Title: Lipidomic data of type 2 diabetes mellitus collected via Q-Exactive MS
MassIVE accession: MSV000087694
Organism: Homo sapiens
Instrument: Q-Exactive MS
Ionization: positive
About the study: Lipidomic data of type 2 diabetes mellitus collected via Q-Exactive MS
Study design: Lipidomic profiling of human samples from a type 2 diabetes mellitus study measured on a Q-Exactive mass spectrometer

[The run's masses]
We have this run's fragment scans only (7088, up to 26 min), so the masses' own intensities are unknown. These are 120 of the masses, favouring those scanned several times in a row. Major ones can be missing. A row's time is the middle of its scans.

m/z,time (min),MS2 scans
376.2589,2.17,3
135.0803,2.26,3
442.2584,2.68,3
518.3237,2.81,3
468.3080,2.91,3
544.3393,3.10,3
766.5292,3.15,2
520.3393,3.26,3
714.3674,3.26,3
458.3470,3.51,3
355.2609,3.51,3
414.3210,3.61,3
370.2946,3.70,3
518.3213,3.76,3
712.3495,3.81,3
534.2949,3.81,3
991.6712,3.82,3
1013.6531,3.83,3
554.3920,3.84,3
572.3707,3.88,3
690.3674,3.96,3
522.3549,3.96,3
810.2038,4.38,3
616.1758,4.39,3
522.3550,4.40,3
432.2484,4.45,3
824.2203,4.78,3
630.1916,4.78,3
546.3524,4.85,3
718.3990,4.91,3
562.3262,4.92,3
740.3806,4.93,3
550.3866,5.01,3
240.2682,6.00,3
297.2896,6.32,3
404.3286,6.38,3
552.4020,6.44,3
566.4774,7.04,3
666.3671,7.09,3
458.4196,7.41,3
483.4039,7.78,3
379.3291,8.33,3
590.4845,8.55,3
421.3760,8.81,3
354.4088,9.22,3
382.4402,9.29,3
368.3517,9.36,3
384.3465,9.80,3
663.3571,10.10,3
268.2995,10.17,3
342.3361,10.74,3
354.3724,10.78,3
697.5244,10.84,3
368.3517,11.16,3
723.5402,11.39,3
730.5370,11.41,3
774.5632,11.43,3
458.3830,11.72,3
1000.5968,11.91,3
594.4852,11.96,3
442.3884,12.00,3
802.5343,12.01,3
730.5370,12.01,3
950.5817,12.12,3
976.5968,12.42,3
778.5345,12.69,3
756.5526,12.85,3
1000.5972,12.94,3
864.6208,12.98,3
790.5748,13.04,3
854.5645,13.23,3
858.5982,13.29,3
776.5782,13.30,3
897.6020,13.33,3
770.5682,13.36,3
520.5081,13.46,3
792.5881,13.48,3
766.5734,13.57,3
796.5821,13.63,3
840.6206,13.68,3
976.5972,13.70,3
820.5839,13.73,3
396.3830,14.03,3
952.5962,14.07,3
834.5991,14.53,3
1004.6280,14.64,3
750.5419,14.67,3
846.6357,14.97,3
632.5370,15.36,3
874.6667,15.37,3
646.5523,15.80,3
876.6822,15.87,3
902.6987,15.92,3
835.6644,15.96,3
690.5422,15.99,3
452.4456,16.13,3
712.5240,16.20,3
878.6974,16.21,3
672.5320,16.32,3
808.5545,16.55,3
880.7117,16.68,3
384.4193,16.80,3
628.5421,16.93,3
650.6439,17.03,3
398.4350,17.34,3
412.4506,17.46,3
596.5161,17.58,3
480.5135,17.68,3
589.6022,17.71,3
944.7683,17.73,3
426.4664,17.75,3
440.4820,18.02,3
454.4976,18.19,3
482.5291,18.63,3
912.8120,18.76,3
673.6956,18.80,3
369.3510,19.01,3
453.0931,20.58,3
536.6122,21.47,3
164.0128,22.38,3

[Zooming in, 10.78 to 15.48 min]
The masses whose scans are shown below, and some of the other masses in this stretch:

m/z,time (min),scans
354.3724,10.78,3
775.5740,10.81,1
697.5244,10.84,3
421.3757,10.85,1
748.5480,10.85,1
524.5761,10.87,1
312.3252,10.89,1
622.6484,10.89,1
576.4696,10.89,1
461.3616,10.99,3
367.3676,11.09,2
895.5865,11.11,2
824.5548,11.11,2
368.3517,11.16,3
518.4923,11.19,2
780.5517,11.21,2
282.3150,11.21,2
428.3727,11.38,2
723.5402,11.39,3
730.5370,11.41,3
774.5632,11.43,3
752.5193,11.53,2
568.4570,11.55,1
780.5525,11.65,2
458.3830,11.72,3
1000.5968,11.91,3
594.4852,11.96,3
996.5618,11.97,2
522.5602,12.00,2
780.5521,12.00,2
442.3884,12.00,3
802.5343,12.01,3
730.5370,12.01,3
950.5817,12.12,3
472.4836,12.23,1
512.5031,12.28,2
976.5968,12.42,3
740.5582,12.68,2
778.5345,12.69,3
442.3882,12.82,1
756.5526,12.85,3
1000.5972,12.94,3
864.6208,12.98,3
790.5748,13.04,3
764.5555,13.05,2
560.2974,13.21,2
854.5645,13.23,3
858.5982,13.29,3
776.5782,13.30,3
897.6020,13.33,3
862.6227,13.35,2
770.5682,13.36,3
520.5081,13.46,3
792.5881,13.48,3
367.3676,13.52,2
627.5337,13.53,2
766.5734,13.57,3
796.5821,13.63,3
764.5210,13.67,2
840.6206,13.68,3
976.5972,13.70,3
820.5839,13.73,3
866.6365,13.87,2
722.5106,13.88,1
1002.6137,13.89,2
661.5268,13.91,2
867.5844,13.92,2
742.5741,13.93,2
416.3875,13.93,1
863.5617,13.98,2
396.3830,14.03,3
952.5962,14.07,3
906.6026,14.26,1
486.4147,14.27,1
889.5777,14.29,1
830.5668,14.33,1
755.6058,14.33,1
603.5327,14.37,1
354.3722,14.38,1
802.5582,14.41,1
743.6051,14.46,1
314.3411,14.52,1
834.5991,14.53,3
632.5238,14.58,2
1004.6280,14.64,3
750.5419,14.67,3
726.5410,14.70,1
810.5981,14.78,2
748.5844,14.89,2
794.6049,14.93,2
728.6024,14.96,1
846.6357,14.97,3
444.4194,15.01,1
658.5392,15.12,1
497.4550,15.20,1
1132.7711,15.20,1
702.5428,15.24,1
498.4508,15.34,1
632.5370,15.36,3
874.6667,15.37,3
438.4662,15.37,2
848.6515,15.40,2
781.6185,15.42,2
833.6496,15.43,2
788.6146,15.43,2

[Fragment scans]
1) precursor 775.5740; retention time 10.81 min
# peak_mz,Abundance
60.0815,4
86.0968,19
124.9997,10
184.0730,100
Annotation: C45H80N2O6P+; most likely C45H79N2O6P as [M+H]+. No structure assigned. (p = 0.87).
Annotated peaks: 184.0730: C5H15NO4P+ | 124.9997: C2H6O4P+ | 86.0968: C5H12N+ | 60.0815: C3H10N+

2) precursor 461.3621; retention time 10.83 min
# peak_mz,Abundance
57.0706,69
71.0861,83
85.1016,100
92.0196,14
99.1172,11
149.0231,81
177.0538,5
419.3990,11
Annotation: Tentatively CC(C)CCCCCCCCOC(=O)c1ccccc1C(=O)OCCCCCCCC(C)C or a related isomer (C29H48O4, [M+H]+). (p = 0.51). Class: Benzene and substituted derivatives.
Annotated peaks: 149.0231: C8H5O3+ | 99.1172: C7H15+ | 85.1016: C6H13+ | 71.0861: C5H11+ | 57.0706: C4H9+
Structure candidates for C29H48O4 [M+H]+, most likely first: CC(C)CCCCCCCCOC(=O)c1ccccc1C(=O)OCCCCCCCC(C)C 16% | 1-O-decyl 2-O-undecyl benzene-1,2-dicarboxylate, CCCCCCCCCCCOC(=O)c1ccccc1C(=O)OCCCCCCCCCC 8% | CC(C)CCCCCCCCCCOC(=O)c1ccccc1C(=O)OCCCCCC(C)C 5% | 1-O-decyl 2-O-(9-methyldecyl) benzene-1,2-dicarboxylate, CCCCCCCCCCOC(=O)c1ccccc1C(=O)OCCCCCCCCC(C)C 4% | 2-O-(8-methylnonyl) 1-O-undecyl benzene-1,2-dicarboxylate, CCCCCCCCCCCOC(=O)c1ccccc1C(=O)OCCCCCCCC(C)C 3% | something else 64%

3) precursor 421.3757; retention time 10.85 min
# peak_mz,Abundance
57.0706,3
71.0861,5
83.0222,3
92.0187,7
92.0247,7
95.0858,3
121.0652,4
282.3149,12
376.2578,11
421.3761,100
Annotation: Small ions: 121.0652 C8H9O+, 95.0858 C7H11+, 92.0247 C4H2N3+, 71.0861 C5H11+.

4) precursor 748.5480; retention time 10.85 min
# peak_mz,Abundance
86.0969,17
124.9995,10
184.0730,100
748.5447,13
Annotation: Likely the lipid PC 32:1;O (C40H78NO9P, [M+H]+). (p = 0.81).
Annotated peaks: 748.5447: precursor | 184.0730: C5H15NO4P+ | 124.9995: C2H6O4P+ | 86.0969: C5H12N+

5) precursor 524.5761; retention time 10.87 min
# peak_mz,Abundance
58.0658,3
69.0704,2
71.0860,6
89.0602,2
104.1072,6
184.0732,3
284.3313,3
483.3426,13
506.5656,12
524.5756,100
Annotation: C35H74NO+; most likely C35H73NO as [M+H]+. No structure assigned. A better scan would help confirm this. (p = 0.83).
Annotated peaks: 524.5756: precursor | 506.5656: C35H72N+ (H2O lost) | 284.3313: C19H42N+ | 104.1072: C5H14NO+ | 71.0860: C5H11+ | 69.0704: C5H9+ | 58.0658: C3H8N+
Structure candidates for C35H73NO [M+H]+, most likely first: 18-(heptadecylamino)octadecan-7-ol, CCCCCCCCCCCCCCCCCNCCCCCCCCCCCC(O)CCCCCC 6% | CCCCCCCCCCCCCCCCCNCC(O)CCCCCCCCCCCCCCCC (in silico) 6% | something else 88%

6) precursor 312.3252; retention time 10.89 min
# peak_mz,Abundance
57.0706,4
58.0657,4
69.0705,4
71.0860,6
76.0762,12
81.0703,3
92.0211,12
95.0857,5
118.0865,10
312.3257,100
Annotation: Tentative composition C20H42NO+. (p = 0.77).
Annotated peaks: 312.3257: precursor | 95.0857: C7H11+ | 81.0703: C6H9+ | 76.0762: C3H10NO+ | 71.0860: C5H11+ | 69.0705: C5H9+ | 58.0657: C3H8N+ | 57.0706: C4H9+

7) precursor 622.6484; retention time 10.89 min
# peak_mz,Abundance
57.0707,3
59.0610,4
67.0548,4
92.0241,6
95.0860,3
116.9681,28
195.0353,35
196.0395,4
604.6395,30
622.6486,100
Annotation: Tentative composition C41H84NO2+.

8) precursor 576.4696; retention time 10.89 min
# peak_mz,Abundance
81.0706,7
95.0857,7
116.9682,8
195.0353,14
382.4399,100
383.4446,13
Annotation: Small ions: 95.0857 C7H11+, 81.0706 C6H9+.

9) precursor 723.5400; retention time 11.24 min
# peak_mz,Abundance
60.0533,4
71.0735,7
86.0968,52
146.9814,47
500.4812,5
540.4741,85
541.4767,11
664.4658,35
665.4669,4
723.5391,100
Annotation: Lipid SM 34:2;O2 (C39H77N2O6P, [M+Na]+); chains and positions are not fixed. (p = 0.97).
Annotated peaks: 723.5391: precursor | 540.4741: C34H63NNaO2+ | 500.4812: C32H63NNaO+ | 146.9814: C2H5NaO4P+ | 86.0968: C5H12N+

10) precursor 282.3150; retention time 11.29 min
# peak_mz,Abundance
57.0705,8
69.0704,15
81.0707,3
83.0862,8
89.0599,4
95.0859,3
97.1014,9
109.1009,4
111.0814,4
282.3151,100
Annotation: Ion formula C19H40N+; adduct and structure open. (p = 0.99).
Annotated peaks: 282.3151: precursor | 109.1009: C8H13+ | 97.1014: C7H13+ | 95.0859: C7H11+ | 83.0862: C6H11+ | 81.0707: C6H9+ | 69.0704: C5H9+ | 57.0705: C4H9+

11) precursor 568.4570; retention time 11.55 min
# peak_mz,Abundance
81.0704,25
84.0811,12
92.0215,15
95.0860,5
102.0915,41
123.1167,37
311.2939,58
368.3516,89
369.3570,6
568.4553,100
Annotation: C33H62NO6+; most likely C33H61NO6 as [M+H]+. No structure assigned. (p = 0.96). Class: Fatty Acyls.
Annotated peaks: 568.4553: precursor | 368.3516: C23H46NO2+ | 311.2939: C20H39O2+ | 123.1167: C9H15+ | 102.0915: C5H12NO+ | 95.0860: C7H11+ | 84.0811: C5H10N+ | 81.0704: C6H9+
Structure candidates for C33H61NO6 [M+H]+, most likely first: CCCCCCCCCCCCCCCCCC(=O)OCCN1C(C)(C)CC(OC(=O)CCC(=O)O)CC1(C)C (in silico) 22% | something else 78%

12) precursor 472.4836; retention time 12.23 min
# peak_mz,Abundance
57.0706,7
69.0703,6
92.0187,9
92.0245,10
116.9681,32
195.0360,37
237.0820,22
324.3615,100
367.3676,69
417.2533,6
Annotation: Small ions: 92.0245 C4H2N3+, 69.0703 C5H9+.

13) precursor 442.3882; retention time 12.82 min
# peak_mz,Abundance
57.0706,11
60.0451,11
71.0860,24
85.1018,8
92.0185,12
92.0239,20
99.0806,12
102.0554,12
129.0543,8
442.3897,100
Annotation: Ion formula C26H52NO4+; adduct and structure open. (p = 0.92).
Annotated peaks: 442.3897: precursor | 129.0543: C6H9O3+ | 102.0554: C4H8NO2+ | 99.0806: C6H11O+ | 85.1018: C6H13+ | 71.0860: C5H11+ | 60.0451: C2H6NO+ | 57.0706: C4H9+
Structure candidates for C26H48O4 [M+NH4]+, most likely first: DINCH, CC(C)CCCCCCOC(=O)C1CCCCC1C(=O)OCCCCCCC(C)C 23% | something else 77%

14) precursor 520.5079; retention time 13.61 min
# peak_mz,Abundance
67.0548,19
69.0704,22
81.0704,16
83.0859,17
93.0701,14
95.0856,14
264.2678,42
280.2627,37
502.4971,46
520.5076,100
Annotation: The fragments point to ceramide: Cer 18:1;O2/16:0, C34H67NO3, [M+H-H2O]+. Double-bond positions are not determined.
Annotated peaks: 520.5076: precursor | 95.0856: C7H11+ | 93.0701: C7H9+ | 83.0859: C6H11+ | 81.0704: C6H9+ | 69.0704: C5H9+ | 67.0548: C5H7+

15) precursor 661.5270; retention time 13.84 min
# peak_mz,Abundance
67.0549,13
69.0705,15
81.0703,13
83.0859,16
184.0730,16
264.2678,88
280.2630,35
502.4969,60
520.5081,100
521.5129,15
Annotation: Ion formula C36H74N2O6P+; adduct and structure open. (p = 1.00). Class: Organic phosphoric acids and derivatives.
Annotated peaks: 520.5081: C34H66NO2+ | 280.2630: C18H34NO+ | 184.0730: C5H15NO4P+ | 83.0859: C6H11+ | 81.0703: C6H9+ | 69.0705: C5H9+ | 67.0549: C5H7+

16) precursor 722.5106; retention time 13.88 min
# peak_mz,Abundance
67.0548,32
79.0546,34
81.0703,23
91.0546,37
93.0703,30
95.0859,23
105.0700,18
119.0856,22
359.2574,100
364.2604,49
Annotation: Ion formula C41H73NO7P+; adduct and structure open. (p = 1.00). Class: Glycerophospholipids.
Annotated peaks: 364.2604: C22H36O4+• | 359.2574: C23H35O3+ | 119.0856: C9H11+ | 105.0700: C8H9+ | 95.0859: C7H11+ | 93.0703: C7H9+ | 91.0546: C7H7+ | 81.0703: C6H9+ | 79.0546: C6H7+ | 67.0548: C5H7+

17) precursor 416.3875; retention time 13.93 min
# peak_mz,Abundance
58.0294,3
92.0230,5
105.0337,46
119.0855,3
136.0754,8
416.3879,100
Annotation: C28H50NO+; most likely C28H49NO as [M+H]+. No structure assigned. (p = 0.97). Class: Benzene and substituted derivatives.
Annotated peaks: 416.3879: precursor | 136.0754: C8H10NO+ | 119.0855: C9H11+ | 105.0337: C7H5O+ | 58.0294: C2H4NO+
Structure candidates for C28H49NO [M+H]+, most likely first: CCCCCCCCCCCCCCCCCCCCN(C)C(=O)c1ccccc1 (in silico) 18% | something else 82%

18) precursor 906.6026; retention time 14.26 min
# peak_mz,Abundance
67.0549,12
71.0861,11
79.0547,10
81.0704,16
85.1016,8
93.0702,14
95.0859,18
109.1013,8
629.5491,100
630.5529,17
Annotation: [M+NH4]+ of PI 38:3, C47H85O13P (rule-based lipid annotation).
Annotated peaks: 629.5491: C41H73O4+ | 109.1013: C8H13+ | 95.0859: C7H11+ | 93.0702: C7H9+ | 85.1016: C6H13+ | 81.0704: C6H9+ | 79.0547: C6H7+ | 71.0861: C5H11+ | 67.0549: C5H7+

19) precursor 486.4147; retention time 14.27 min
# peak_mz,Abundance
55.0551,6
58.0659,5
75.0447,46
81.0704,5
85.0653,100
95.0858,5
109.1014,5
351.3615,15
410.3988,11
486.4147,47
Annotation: Tentative composition C28H56NO5+. (p = 0.60).
Annotated peaks: 486.4147: precursor | 410.3988: C26H52NO2+ (C2H4O3 lost) | 351.3615: C24H47O+ | 109.1014: C8H13+ | 95.0858: C7H11+ | 85.0653: C5H9O+ | 81.0704: C6H9+ | 75.0447: C3H7O2+ | 58.0659: C3H8N+ | 55.0551: C4H7+

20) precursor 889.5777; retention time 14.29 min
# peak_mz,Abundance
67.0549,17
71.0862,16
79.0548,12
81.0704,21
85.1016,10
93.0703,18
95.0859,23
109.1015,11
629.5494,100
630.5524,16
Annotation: Elutes with scan 18, and together they fit one molecule, C47H85O13P, as [M+NH4]+ there and [M+H]+ here. That would make the ion C47H86O13P+.
Annotated peaks: 629.5494: C41H73O4+ | 109.1015: C8H13+ | 95.0859: C7H11+ | 93.0703: C7H9+ | 85.1016: C6H13+ | 81.0704: C6H9+ | 79.0548: C6H7+ | 71.0862: C5H11+ | 67.0549: C5H7+

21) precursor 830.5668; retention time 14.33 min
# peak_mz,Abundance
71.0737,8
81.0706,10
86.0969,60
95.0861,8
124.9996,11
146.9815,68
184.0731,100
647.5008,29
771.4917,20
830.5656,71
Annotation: Ion formula C46H82NNaO8P+; adduct and structure open. (p = 0.92). Class: Glycerophospholipids.
Annotated peaks: 830.5656: precursor | 146.9815: C2H5NaO4P+ | 95.0861: C7H11+ | 86.0969: C5H12N+ | 81.0706: C6H9+

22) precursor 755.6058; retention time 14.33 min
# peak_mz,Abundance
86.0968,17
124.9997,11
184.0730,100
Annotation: Lipid: SM 38:3;O2 (C43H83N2O6P, [M+H]+). Sum composition; the individual chains are not resolved.
Annotated peaks: 184.0730: C5H15NO4P+ | 124.9997: C2H6O4P+ | 86.0968: C5H12N+

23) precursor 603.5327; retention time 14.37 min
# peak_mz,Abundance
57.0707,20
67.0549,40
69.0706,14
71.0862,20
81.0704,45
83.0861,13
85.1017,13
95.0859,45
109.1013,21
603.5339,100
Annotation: C39H71O4+; most likely C39H72O5 as [M+H-H2O]+. No structure assigned. (p = 0.92). Class: Glycerolipids.
Annotated peaks: 603.5339: precursor | 109.1013: C8H13+ | 95.0859: C7H11+ | 85.1017: C6H13+ | 83.0861: C6H11+ | 81.0704: C6H9+ | 71.0862: C5H11+ | 69.0706: C5H9+ | 67.0549: C5H7+ | 57.0707: C4H9+

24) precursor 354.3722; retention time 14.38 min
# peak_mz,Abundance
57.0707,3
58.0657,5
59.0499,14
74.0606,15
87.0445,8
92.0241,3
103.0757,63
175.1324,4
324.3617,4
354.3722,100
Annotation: Small ions: 103.0757 C5H11O2+, 87.0445 C4H7O2+, 74.0606 C3H8NO+, 58.0657 C3H8N+.

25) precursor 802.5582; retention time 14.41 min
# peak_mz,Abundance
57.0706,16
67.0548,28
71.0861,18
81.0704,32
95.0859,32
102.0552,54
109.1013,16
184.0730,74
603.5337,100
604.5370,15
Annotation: C43H81NO10P+; most likely C43H80NO10P as [M+H]+. No structure assigned. (p = 0.93). Class: Glycerophospholipids.
Annotated peaks: 603.5337: C39H71O4+ | 184.0730: C5H15NO4P+ | 109.1013: C8H13+ | 102.0552: C4H8NO2+ | 95.0859: C7H11+ | 81.0704: C6H9+ | 71.0861: C5H11+ | 67.0548: C5H7+ | 57.0706: C4H9+
Structure candidates for C43H80NO10P [M+H]+, most likely first: CCCCCC=CCC=CCCCCCCCC(=O)OC(COC(=O)CCCCCCCCCCCCCCCCC)COP(=O)(O)OCCNCC(=O)O 44% | CCCCCCCCC=CCCCCCCCC(=O)OCC(COP(=O)(O)OCC(NC)C(=O)O)OC(=O)CCCCCCCC=CCCCCCCCC 7% | CCCCCCCCC=CCCCCCCCC(=O)OCC(COP(=O)(O)OC(C)C(N)C(=O)O)OC(=O)CCCCCCCC=CCCCCCCCC 3% | CCCCCCCCC=CCCCCCCCC(=O)OCC(COP(=O)(O)OCC(N)C(=O)OC)OC(=O)CCCCCCCC=CCCCCCCCC 3% | something else 43%

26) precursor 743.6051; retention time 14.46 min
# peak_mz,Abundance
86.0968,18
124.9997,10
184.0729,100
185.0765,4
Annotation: Level 3: SM 37:2;O2 | C42H83N2O6P | [M+H]+.
Annotated peaks: 184.0729: C5H15NO4P+ | 124.9997: C2H6O4P+ | 86.0968: C5H12N+

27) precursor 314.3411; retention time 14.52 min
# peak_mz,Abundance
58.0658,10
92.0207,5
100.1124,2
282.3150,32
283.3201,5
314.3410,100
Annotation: Ion formula C20H44NO+; adduct and structure open. (p = 0.97).
Annotated peaks: 314.3410: precursor | 282.3150: C19H40N+ (CH4O lost) | 100.1124: C6H14N+ | 58.0658: C3H8N+

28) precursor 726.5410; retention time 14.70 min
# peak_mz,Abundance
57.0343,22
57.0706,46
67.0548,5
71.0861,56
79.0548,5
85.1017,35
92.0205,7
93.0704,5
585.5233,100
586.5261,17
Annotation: Ion formula C41H77NO7P+; adduct and structure open. (p = 0.98). Class: Glycerophospholipids.
Annotated peaks: 585.5233: C39H69O3+ | 93.0704: C7H9+ | 85.1017: C6H13+ | 79.0548: C6H7+ | 71.0861: C5H11+ | 67.0548: C5H7+ | 57.0706: C4H9+ | 57.0343: C3H5O+

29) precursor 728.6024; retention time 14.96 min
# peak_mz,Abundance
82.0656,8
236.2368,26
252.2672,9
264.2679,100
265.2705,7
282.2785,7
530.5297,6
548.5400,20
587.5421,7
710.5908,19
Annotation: HexCer 18:1;O2/18:0, C42H81NO8, [M+H]+; hexosylceramide by its class-specific fragments.
Annotated peaks: 587.5421: C39H71O3+ | 548.5400: C36H70NO2+ | 530.5297: C36H68NO+ | 236.2368: C16H30N+ | 82.0656: C5H8N+

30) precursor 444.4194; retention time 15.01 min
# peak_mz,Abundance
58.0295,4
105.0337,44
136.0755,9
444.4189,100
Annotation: C30H54NO+; most likely C30H53NO as [M+H]+. No structure assigned. (p = 0.98). Class: Benzene and substituted derivatives.
Annotated peaks: 444.4189: precursor | 136.0755: C8H10NO+ | 105.0337: C7H5O+ | 58.0295: C2H4NO+
Structure candidates for C30H53NO [M+H]+, most likely first: CCCCCCCCCCCCCCCCCCCCCCN(C)C(=O)c1ccccc1 (in silico) 18% | something else 82%

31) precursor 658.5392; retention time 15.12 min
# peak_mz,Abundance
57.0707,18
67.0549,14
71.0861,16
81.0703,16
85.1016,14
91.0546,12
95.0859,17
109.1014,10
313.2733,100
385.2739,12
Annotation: C41H72NO5+; most likely C41H68O5 as [M+NH4]+. No structure assigned. (p = 0.99). Class: Glycerolipids.
Annotated peaks: 385.2739: C25H37O3+ | 313.2733: C19H37O3+ | 109.1014: C8H13+ | 95.0859: C7H11+ | 91.0546: C7H7+ | 85.1016: C6H13+ | 81.0703: C6H9+ | 71.0861: C5H11+ | 67.0549: C5H7+ | 57.0707: C4H9+

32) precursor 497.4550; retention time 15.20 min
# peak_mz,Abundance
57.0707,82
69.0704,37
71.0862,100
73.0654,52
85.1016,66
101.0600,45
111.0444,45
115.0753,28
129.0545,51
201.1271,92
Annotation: Ion formula C31H61O4+; adduct and structure open. (p = 0.94). Class: Fatty Acyls. A better scan would help confirm this.
Annotated peaks: 129.0545: C6H9O3+ | 115.0753: C6H11O2+ | 111.0444: C6H7O2+ | 101.0600: C5H9O2+ | 85.1016: C6H13+ | 73.0654: C4H9O+ | 71.0862: C5H11+ | 69.0704: C5H9+ | 57.0707: C4H9+

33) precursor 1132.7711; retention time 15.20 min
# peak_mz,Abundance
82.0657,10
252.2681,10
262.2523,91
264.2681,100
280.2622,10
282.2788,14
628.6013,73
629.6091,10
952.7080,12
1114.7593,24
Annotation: C60H110NO18+; most likely C60H109NO18 as [M+H]+. No structure assigned. (p = 0.98). Class: Sphingolipids.
Annotated peaks: 1114.7593: C60H108NO17+ (H2O lost) | 952.7080: C54H98NO12+ | 629.6091: C39H81O5+ | 282.2788: C18H36NO+ | 264.2681: C18H34N+ | 252.2681: C17H34N+ | 82.0657: C5H8N+
Structure candidates for C60H109NO18 [M+H]+, most likely first: CCCCCCCCC=CCCCCCCCCCCCCCC(=O)NC(COC1OC(CO)C(OC2OC(CO)C(OC3OC(CO)C(O)C(O)C3O)C(O)C2O)C(O)C1O)C(O)C=CCCC=CCCCCCCCCC (in silico) 13% | something else 87%

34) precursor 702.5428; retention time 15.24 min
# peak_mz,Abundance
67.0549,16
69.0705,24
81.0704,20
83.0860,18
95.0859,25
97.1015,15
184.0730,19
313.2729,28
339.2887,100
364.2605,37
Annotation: Ion formula C39H77NO7P+; adduct and structure open. (p = 1.00). Class: Glycerophospholipids.
Annotated peaks: 364.2605: C18H39NO4P+ | 339.2887: C21H39O3+ | 184.0730: C5H15NO4P+ | 97.1015: C7H13+ | 95.0859: C7H11+ | 83.0860: C6H11+ | 81.0704: C6H9+ | 69.0705: C5H9+ | 67.0549: C5H7+

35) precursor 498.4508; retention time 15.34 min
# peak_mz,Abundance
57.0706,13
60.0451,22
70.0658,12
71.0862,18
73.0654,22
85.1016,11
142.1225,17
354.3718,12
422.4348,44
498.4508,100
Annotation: Ion formula C30H60NO4+; adduct and structure open. (p = 0.92).
Annotated peaks: 498.4508: precursor | 422.4348: C28H56NO+ (C2H4O3 lost) | 142.1225: C8H16NO+ | 85.1016: C6H13+ | 73.0654: C4H9O+ | 71.0862: C5H11+ | 70.0658: C4H8N+ | 60.0451: C2H6NO+ | 57.0706: C4H9+

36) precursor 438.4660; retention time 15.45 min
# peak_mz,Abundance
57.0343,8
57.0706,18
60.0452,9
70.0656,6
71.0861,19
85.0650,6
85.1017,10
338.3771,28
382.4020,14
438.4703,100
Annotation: Tentative composition C29H60NO+. (p = 0.63).
Annotated peaks: 438.4703: precursor | 85.1017: C6H13+ | 85.0650: C5H9O+ | 71.0861: C5H11+ | 70.0656: C4H8N+ | 60.0452: C2H6NO+ | 57.0706: C4H9+ | 57.0343: C3H5O+

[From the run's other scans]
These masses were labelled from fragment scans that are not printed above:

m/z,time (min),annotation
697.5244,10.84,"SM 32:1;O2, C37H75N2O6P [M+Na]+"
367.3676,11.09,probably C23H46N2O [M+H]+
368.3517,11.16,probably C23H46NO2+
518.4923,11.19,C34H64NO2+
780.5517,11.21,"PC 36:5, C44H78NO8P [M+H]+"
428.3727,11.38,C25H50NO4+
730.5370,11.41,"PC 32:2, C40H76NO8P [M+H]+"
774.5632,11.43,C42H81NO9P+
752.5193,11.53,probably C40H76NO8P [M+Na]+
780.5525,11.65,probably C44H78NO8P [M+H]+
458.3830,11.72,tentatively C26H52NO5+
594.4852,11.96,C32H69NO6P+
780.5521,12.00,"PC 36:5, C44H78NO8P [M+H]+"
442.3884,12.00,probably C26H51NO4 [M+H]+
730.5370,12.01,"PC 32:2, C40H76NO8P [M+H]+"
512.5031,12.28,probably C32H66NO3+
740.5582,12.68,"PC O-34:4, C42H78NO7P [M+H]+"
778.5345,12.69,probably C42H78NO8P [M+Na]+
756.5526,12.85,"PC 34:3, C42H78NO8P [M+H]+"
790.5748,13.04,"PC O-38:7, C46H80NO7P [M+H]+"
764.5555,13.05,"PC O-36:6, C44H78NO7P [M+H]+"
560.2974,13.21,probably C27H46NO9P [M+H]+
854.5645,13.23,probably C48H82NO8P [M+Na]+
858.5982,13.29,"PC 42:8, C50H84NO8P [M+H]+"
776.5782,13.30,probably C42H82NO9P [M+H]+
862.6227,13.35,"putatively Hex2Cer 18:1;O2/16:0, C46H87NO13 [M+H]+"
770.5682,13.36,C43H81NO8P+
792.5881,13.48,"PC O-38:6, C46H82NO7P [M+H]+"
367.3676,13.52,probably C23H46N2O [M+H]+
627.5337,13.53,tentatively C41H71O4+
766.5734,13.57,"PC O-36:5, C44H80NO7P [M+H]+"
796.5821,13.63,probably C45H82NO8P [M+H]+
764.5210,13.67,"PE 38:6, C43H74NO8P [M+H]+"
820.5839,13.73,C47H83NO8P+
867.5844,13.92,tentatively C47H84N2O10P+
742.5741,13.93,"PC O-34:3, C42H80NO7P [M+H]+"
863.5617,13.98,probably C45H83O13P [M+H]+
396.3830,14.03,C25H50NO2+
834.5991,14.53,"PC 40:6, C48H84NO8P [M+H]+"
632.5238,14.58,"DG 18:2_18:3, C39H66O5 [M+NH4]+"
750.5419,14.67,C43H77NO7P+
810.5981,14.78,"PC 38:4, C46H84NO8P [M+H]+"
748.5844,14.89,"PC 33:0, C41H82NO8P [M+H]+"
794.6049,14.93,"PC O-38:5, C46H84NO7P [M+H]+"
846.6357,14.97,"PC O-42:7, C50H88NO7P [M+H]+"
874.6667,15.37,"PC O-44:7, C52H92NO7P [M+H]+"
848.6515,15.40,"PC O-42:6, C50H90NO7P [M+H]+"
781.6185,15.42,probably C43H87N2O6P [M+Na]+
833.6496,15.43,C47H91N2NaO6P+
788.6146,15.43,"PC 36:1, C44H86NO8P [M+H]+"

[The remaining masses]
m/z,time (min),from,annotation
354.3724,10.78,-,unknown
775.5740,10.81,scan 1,probably C45H79N2O6P [M+H]+
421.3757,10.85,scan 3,unknown
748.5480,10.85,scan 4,"likely PC 32:1;O, C40H78NO9P [M+H]+"
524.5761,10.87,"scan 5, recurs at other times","probably C35H73NO [M+H]+ (perhaps background, or a peak's tail)"
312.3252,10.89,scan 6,tentatively C20H42NO+
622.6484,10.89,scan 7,tentatively C41H84NO2+
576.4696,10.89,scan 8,unknown
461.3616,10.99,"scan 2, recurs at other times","tentatively CC(C)CCCCCCCCOC(=O)c1ccccc1C(=O)OCCCCCCCC(C)C or an isomer, C29H48O4 [M+H]+, usually a lab contaminant (perhaps background, or a peak's tail)"
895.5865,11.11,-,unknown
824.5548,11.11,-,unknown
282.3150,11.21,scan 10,C19H40N+
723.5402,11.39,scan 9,"SM 34:2;O2, C39H77N2O6P [M+Na]+"
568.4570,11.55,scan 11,probably C33H61NO6 [M+H]+
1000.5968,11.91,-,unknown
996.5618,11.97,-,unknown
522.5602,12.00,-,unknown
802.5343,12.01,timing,probably [M+Na]+ of the molecule that gives 780.5521 (PC 36:5)
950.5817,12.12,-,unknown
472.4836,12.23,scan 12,unknown
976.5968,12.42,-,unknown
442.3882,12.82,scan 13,C26H52NO4+
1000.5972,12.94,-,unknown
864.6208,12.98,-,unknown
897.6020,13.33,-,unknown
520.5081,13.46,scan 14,"Cer 18:1;O2/16:0, C34H67NO3 [M+H-H2O]+"
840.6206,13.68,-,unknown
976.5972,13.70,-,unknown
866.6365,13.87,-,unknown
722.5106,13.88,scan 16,C41H73NO7P+
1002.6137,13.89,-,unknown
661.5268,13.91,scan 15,C36H74N2O6P+
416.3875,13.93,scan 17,probably C28H49NO [M+H]+
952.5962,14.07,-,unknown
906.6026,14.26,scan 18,"PI 38:3, C47H85O13P [M+NH4]+"
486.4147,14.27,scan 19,tentatively C28H56NO5+
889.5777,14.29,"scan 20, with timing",probably [M+H]+ of the molecule that gives 906.6026 (PI 38:3)
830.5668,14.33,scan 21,C46H82NNaO8P+
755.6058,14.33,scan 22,"SM 38:3;O2, C43H83N2O6P [M+H]+"
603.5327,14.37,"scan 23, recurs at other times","probably C39H72O5 [M+H-H2O]+ (perhaps background, or a peak's tail)"
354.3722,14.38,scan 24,unknown
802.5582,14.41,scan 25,probably C43H80NO10P [M+H]+
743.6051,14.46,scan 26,"SM 37:2;O2, C42H83N2O6P [M+H]+"
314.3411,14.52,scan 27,C20H44NO+
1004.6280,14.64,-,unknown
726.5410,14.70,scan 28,C41H77NO7P+
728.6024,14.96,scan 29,"HexCer 18:1;O2/18:0, C42H81NO8 [M+H]+"
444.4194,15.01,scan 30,probably C30H53NO [M+H]+
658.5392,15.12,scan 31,probably C41H68O5 [M+NH4]+
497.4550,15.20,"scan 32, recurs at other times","probably C31H61O4+ (perhaps background, or a peak's tail)"
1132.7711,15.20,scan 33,probably C60H109NO18 [M+H]+
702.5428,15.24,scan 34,C39H77NO7P+
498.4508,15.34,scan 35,C30H60NO4+
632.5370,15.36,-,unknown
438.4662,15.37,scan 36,tentatively C29H60NO+

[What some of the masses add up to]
- At 12.00 min, 2 masses probably come from one molecule, PC 36:5 (C44H78NO8P): 780.5521 [M+H]+ and 802.5343 [M+Na]+.
- At 14.26 min, 2 masses probably come from one molecule, PI 38:3 (C47H85O13P): 906.6026 [M+NH4]+ and 889.5777 [M+H]+.